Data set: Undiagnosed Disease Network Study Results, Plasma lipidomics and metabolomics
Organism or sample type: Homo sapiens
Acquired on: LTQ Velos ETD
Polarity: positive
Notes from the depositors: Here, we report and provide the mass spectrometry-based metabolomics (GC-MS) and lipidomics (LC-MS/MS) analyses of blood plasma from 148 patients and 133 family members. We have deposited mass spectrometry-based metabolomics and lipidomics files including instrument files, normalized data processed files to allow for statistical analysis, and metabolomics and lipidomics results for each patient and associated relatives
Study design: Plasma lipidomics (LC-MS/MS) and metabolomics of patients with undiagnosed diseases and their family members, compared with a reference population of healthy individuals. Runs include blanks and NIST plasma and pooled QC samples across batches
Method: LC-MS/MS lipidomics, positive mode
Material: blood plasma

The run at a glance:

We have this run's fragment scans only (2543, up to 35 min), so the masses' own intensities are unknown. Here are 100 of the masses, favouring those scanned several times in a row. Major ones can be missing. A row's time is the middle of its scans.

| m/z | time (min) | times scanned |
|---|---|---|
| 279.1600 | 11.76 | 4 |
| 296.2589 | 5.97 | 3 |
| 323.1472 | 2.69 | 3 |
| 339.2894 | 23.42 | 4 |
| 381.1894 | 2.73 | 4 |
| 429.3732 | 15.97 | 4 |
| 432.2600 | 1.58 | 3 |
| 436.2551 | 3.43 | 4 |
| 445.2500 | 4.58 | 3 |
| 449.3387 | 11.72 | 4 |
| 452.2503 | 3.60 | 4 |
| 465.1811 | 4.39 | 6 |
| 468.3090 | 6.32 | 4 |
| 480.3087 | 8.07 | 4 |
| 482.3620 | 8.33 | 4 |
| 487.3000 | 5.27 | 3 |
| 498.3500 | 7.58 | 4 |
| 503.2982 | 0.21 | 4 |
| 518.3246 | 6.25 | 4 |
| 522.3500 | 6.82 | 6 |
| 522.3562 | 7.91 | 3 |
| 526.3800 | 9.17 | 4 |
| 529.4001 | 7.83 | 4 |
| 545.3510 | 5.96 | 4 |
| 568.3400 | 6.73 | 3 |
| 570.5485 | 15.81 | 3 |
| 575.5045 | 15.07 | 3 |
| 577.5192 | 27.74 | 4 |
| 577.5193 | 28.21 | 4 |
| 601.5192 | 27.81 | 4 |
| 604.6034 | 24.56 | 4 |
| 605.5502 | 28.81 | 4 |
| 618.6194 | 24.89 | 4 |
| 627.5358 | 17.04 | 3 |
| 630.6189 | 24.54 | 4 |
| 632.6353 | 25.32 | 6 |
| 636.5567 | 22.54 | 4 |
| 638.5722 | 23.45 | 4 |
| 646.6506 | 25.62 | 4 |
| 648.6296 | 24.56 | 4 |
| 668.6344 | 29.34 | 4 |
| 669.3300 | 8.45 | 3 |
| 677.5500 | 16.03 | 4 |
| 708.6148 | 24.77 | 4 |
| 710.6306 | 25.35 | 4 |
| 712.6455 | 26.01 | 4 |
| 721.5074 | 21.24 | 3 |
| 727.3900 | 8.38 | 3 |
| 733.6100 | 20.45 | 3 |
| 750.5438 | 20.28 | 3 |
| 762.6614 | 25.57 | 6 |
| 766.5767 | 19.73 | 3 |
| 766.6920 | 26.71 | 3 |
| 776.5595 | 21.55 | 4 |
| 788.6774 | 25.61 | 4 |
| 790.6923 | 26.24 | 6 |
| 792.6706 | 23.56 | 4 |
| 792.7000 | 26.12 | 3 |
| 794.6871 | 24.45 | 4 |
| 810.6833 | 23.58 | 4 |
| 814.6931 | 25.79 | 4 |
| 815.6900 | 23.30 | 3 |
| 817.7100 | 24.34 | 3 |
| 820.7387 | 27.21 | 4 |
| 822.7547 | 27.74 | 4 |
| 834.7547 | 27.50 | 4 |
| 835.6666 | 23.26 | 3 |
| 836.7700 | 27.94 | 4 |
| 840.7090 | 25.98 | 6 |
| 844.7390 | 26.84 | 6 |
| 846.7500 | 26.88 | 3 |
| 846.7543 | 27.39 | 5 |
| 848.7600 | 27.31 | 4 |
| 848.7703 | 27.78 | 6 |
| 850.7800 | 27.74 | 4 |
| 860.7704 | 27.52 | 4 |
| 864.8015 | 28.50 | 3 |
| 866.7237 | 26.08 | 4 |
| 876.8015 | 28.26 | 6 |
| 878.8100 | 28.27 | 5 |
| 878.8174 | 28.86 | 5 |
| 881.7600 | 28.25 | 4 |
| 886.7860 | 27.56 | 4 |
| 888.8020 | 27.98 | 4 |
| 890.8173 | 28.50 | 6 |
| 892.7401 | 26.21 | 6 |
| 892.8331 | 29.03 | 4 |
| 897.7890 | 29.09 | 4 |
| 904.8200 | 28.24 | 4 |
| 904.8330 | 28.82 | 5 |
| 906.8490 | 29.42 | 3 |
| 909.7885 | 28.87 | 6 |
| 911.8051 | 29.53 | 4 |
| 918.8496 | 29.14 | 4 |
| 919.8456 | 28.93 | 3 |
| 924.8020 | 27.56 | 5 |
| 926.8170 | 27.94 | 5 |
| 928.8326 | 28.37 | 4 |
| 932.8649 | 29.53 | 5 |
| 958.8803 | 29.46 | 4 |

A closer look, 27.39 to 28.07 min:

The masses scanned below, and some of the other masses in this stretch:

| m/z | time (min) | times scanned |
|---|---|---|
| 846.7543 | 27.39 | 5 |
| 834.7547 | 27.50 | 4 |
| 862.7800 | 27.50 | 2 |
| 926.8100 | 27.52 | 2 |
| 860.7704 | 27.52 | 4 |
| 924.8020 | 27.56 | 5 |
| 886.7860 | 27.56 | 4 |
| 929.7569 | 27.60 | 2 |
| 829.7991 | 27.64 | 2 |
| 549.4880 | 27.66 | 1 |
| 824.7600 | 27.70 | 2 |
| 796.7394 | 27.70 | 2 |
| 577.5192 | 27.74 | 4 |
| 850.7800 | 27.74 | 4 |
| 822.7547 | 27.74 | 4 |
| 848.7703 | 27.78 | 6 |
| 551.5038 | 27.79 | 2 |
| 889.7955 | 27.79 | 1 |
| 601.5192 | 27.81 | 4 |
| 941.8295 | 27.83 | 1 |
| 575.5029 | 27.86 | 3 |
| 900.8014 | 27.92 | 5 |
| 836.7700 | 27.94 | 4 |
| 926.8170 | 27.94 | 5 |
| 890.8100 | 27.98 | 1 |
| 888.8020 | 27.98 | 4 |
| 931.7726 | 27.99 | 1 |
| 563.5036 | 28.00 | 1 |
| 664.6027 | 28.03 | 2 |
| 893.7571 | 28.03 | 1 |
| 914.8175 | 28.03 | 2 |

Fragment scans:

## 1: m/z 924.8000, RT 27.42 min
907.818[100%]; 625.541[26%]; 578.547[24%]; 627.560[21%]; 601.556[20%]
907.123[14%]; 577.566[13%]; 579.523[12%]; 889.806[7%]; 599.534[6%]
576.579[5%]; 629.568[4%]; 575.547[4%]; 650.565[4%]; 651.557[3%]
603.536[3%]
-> The ion is C59H106NO6+. A better scan would help confirm this.

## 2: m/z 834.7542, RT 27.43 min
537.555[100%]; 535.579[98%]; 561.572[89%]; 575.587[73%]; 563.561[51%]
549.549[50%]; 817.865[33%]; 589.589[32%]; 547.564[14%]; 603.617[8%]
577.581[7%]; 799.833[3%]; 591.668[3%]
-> Best ion formula, uncertain: C52H100NO6+. A better scan would help confirm this.

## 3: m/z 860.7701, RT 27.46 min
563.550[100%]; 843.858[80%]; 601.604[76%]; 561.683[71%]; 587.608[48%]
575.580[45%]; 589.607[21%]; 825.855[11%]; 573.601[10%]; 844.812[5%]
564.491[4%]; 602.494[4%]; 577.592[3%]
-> Best ion formula, uncertain: C54H102NO6+. A better scan would help confirm this.

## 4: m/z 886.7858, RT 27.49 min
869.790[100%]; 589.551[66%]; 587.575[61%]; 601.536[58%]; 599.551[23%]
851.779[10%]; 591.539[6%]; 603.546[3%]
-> Best ion formula, uncertain: C56H104NO6+. A better scan would help confirm this.

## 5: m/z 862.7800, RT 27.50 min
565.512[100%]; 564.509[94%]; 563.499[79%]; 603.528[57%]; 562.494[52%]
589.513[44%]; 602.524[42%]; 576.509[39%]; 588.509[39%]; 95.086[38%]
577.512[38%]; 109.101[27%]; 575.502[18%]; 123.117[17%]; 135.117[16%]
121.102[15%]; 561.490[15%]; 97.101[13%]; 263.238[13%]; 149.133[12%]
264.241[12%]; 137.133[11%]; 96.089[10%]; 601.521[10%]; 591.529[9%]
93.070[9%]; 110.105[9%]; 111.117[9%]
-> Best ion formula, uncertain: C54H102NO6+. What was isolated is the M+2 isotope of that ion.

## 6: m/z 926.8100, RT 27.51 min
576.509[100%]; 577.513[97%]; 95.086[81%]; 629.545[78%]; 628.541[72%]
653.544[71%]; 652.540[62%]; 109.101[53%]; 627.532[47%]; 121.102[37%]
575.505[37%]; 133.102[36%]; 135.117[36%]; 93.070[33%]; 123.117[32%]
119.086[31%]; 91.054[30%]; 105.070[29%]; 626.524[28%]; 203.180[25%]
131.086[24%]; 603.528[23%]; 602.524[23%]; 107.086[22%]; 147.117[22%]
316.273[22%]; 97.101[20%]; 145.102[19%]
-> The ion is C59H106NO6+. Likely class: Glycerolipids. What was isolated is the M+2 isotope of that ion.

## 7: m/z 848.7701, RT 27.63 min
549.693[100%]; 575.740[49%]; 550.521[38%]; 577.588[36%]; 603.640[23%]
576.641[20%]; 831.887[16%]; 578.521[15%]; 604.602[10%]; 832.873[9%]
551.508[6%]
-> Best ion formula, uncertain: C53H102NO6+.

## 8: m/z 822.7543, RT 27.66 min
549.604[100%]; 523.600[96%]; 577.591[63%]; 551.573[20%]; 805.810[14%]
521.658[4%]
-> Best ion formula, uncertain: C51H100NO6+.

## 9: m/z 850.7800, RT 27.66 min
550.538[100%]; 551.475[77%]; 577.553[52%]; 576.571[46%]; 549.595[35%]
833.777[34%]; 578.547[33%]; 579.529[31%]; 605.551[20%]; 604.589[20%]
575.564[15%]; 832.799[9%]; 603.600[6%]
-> Best ion formula, uncertain: C53H102NO6+. What was isolated is the M+2 isotope of that ion.

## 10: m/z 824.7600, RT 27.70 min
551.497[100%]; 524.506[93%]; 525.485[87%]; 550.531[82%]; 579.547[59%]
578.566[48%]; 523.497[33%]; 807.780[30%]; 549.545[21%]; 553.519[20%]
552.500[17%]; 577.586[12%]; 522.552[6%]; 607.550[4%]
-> Best ion formula, uncertain: C51H100NO6+. What was isolated is the M+2 isotope of that ion.

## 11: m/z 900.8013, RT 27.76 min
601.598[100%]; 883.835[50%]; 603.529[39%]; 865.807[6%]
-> Best ion formula, uncertain: C57H106NO6+.

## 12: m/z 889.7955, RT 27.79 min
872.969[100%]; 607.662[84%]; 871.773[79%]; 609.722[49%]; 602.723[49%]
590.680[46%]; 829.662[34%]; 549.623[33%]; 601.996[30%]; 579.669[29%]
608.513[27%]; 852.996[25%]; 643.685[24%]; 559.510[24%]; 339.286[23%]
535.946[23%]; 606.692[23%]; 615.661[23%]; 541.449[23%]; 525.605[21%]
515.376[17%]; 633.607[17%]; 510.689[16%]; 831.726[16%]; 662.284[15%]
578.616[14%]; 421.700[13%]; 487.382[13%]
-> The ion is C55H105N2O6+. This ion alone may not settle the call.

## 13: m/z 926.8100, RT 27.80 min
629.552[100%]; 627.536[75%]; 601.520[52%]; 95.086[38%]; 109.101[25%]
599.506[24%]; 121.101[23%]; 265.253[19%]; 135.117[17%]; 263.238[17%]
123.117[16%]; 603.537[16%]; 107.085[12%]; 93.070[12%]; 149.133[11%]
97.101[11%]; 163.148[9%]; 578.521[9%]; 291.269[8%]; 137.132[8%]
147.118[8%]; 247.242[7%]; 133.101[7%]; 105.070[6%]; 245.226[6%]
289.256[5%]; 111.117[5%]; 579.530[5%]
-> Best ion formula, uncertain: C59H106NO6+.

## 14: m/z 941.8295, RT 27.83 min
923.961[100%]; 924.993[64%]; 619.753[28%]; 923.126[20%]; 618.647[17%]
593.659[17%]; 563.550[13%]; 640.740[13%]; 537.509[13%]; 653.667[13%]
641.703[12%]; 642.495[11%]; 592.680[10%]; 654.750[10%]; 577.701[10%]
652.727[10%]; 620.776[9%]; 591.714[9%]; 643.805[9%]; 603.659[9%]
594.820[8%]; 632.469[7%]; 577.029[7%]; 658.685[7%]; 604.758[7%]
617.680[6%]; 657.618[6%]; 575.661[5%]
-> Best ion formula, uncertain: C59H109N2O6+. This ion alone may not settle the call.

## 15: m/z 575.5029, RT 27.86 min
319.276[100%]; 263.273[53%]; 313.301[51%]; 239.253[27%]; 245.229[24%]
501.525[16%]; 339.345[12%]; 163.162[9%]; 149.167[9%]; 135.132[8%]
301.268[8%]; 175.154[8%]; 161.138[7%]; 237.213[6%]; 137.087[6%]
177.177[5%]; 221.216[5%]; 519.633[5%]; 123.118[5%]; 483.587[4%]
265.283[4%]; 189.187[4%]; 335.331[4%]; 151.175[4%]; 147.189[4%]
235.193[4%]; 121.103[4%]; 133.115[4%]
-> Best ion formula, uncertain: C37H67O4+.

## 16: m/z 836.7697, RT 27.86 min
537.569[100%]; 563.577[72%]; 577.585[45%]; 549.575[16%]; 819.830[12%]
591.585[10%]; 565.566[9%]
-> The ion is C52H102NO6+. A better scan would help confirm this.

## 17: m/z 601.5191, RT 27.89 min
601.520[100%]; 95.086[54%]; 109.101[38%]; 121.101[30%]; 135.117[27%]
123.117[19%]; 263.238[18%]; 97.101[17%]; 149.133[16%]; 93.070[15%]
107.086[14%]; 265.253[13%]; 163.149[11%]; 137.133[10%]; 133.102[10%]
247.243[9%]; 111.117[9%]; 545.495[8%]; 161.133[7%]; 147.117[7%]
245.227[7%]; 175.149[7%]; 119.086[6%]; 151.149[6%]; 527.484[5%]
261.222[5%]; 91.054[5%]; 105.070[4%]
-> Best ion formula, uncertain: C39H69O4+.
Annotated peaks:
  91.054 C7H7+
  93.070 C7H9+
  95.086 C7H11+
  97.101 C7H13+
  105.070 C8H9+
  107.086 C8H11+
  109.101 C8H13+
  111.117 C8H15+
  119.086 C9H11+
  121.101 C9H13+
  123.117 C9H15+
  133.102 C10H13+
  135.117 C10H15+
  137.133 C10H17+
  147.117 C11H15+
  149.133 C11H17+
  151.149 C11H19+
  161.133 C12H17+
  163.149 C12H19+
  175.149 C13H19+
  245.227 C18H29+
  247.243 C18H31+
  261.222 C18H29O+
  263.238 C18H31O+
  265.253 C18H33O+
  527.484 C36H63O2+
  545.495 C36H65O3+
  601.520 precursor

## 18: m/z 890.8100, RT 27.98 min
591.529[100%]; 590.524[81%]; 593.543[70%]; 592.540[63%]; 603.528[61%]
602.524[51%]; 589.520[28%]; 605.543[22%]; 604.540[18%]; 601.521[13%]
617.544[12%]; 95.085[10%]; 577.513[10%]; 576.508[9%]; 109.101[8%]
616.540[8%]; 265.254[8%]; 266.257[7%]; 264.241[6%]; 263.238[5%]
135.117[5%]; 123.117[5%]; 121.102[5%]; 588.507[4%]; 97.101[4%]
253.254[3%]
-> The ion is C56H106NO6+. What was isolated is the M+2 isotope of that ion.

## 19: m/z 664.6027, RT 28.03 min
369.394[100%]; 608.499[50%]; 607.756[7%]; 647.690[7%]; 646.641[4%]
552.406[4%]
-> Best ion formula, uncertain: C45H78NO2+. A better scan would help confirm this.

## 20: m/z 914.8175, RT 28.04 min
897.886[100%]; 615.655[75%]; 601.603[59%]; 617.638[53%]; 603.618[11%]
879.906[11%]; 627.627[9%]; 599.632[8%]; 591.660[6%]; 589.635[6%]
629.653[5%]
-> Best ion formula, uncertain: C58H108NO6+.

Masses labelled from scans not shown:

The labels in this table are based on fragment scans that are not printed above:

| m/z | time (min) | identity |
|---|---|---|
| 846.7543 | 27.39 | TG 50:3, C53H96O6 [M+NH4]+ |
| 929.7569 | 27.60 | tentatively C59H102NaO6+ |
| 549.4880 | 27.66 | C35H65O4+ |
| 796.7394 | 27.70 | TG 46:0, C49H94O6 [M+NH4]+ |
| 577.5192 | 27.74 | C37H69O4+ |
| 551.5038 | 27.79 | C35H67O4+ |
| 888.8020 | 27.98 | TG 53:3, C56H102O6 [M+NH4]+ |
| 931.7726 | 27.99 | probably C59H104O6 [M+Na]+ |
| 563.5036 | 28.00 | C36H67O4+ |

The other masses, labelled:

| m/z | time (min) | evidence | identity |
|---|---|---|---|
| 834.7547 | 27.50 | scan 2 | tentatively C52H100NO6+ |
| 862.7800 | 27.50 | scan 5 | perhaps an isotope peak of C54H102NO6+ |
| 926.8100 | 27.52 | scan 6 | perhaps an isotope peak of C59H106NO6+ |
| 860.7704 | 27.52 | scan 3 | tentatively C54H102NO6+ |
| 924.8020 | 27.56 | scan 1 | probably C59H106NO6+ |
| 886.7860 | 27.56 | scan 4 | tentatively C56H104NO6+ |
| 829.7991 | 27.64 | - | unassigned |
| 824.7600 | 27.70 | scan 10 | perhaps an isotope peak of C51H100NO6+ |
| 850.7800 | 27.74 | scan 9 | perhaps an isotope peak of C53H102NO6+ |
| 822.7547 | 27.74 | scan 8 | tentatively C51H100NO6+ |
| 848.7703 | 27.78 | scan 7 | tentatively C53H102NO6+ |
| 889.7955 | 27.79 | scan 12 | probably C55H105N2O6+ |
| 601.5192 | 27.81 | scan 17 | tentatively C39H69O4+ |
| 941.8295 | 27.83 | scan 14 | tentatively C59H109N2O6+ |
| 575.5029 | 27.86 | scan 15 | tentatively C37H67O4+ |
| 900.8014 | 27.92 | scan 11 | tentatively C57H106NO6+ |
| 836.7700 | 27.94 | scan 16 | probably C52H102NO6+ |
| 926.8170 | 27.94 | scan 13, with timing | probably [M+NH4]+ of the molecule that gives 931.7726 (C59H104O6) |
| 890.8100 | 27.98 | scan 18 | perhaps an isotope peak of C56H106NO6+ |
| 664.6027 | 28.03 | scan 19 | tentatively C45H78NO2+ |
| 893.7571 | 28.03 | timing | probably [M+Na]+ of the molecule that gives 888.8020 (TG 53:3) |
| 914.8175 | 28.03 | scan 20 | tentatively C58H108NO6+ |

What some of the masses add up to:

- At 27.98 min, 2 masses probably come from one molecule, TG 53:3 (C56H102O6): 888.8020 [M+NH4]+ and 893.7571 [M+Na]+.
- At 27.99 min, 2 masses probably come from one molecule, C59H104O6: 931.7726 [M+Na]+ and 926.8170 [M+NH4]+.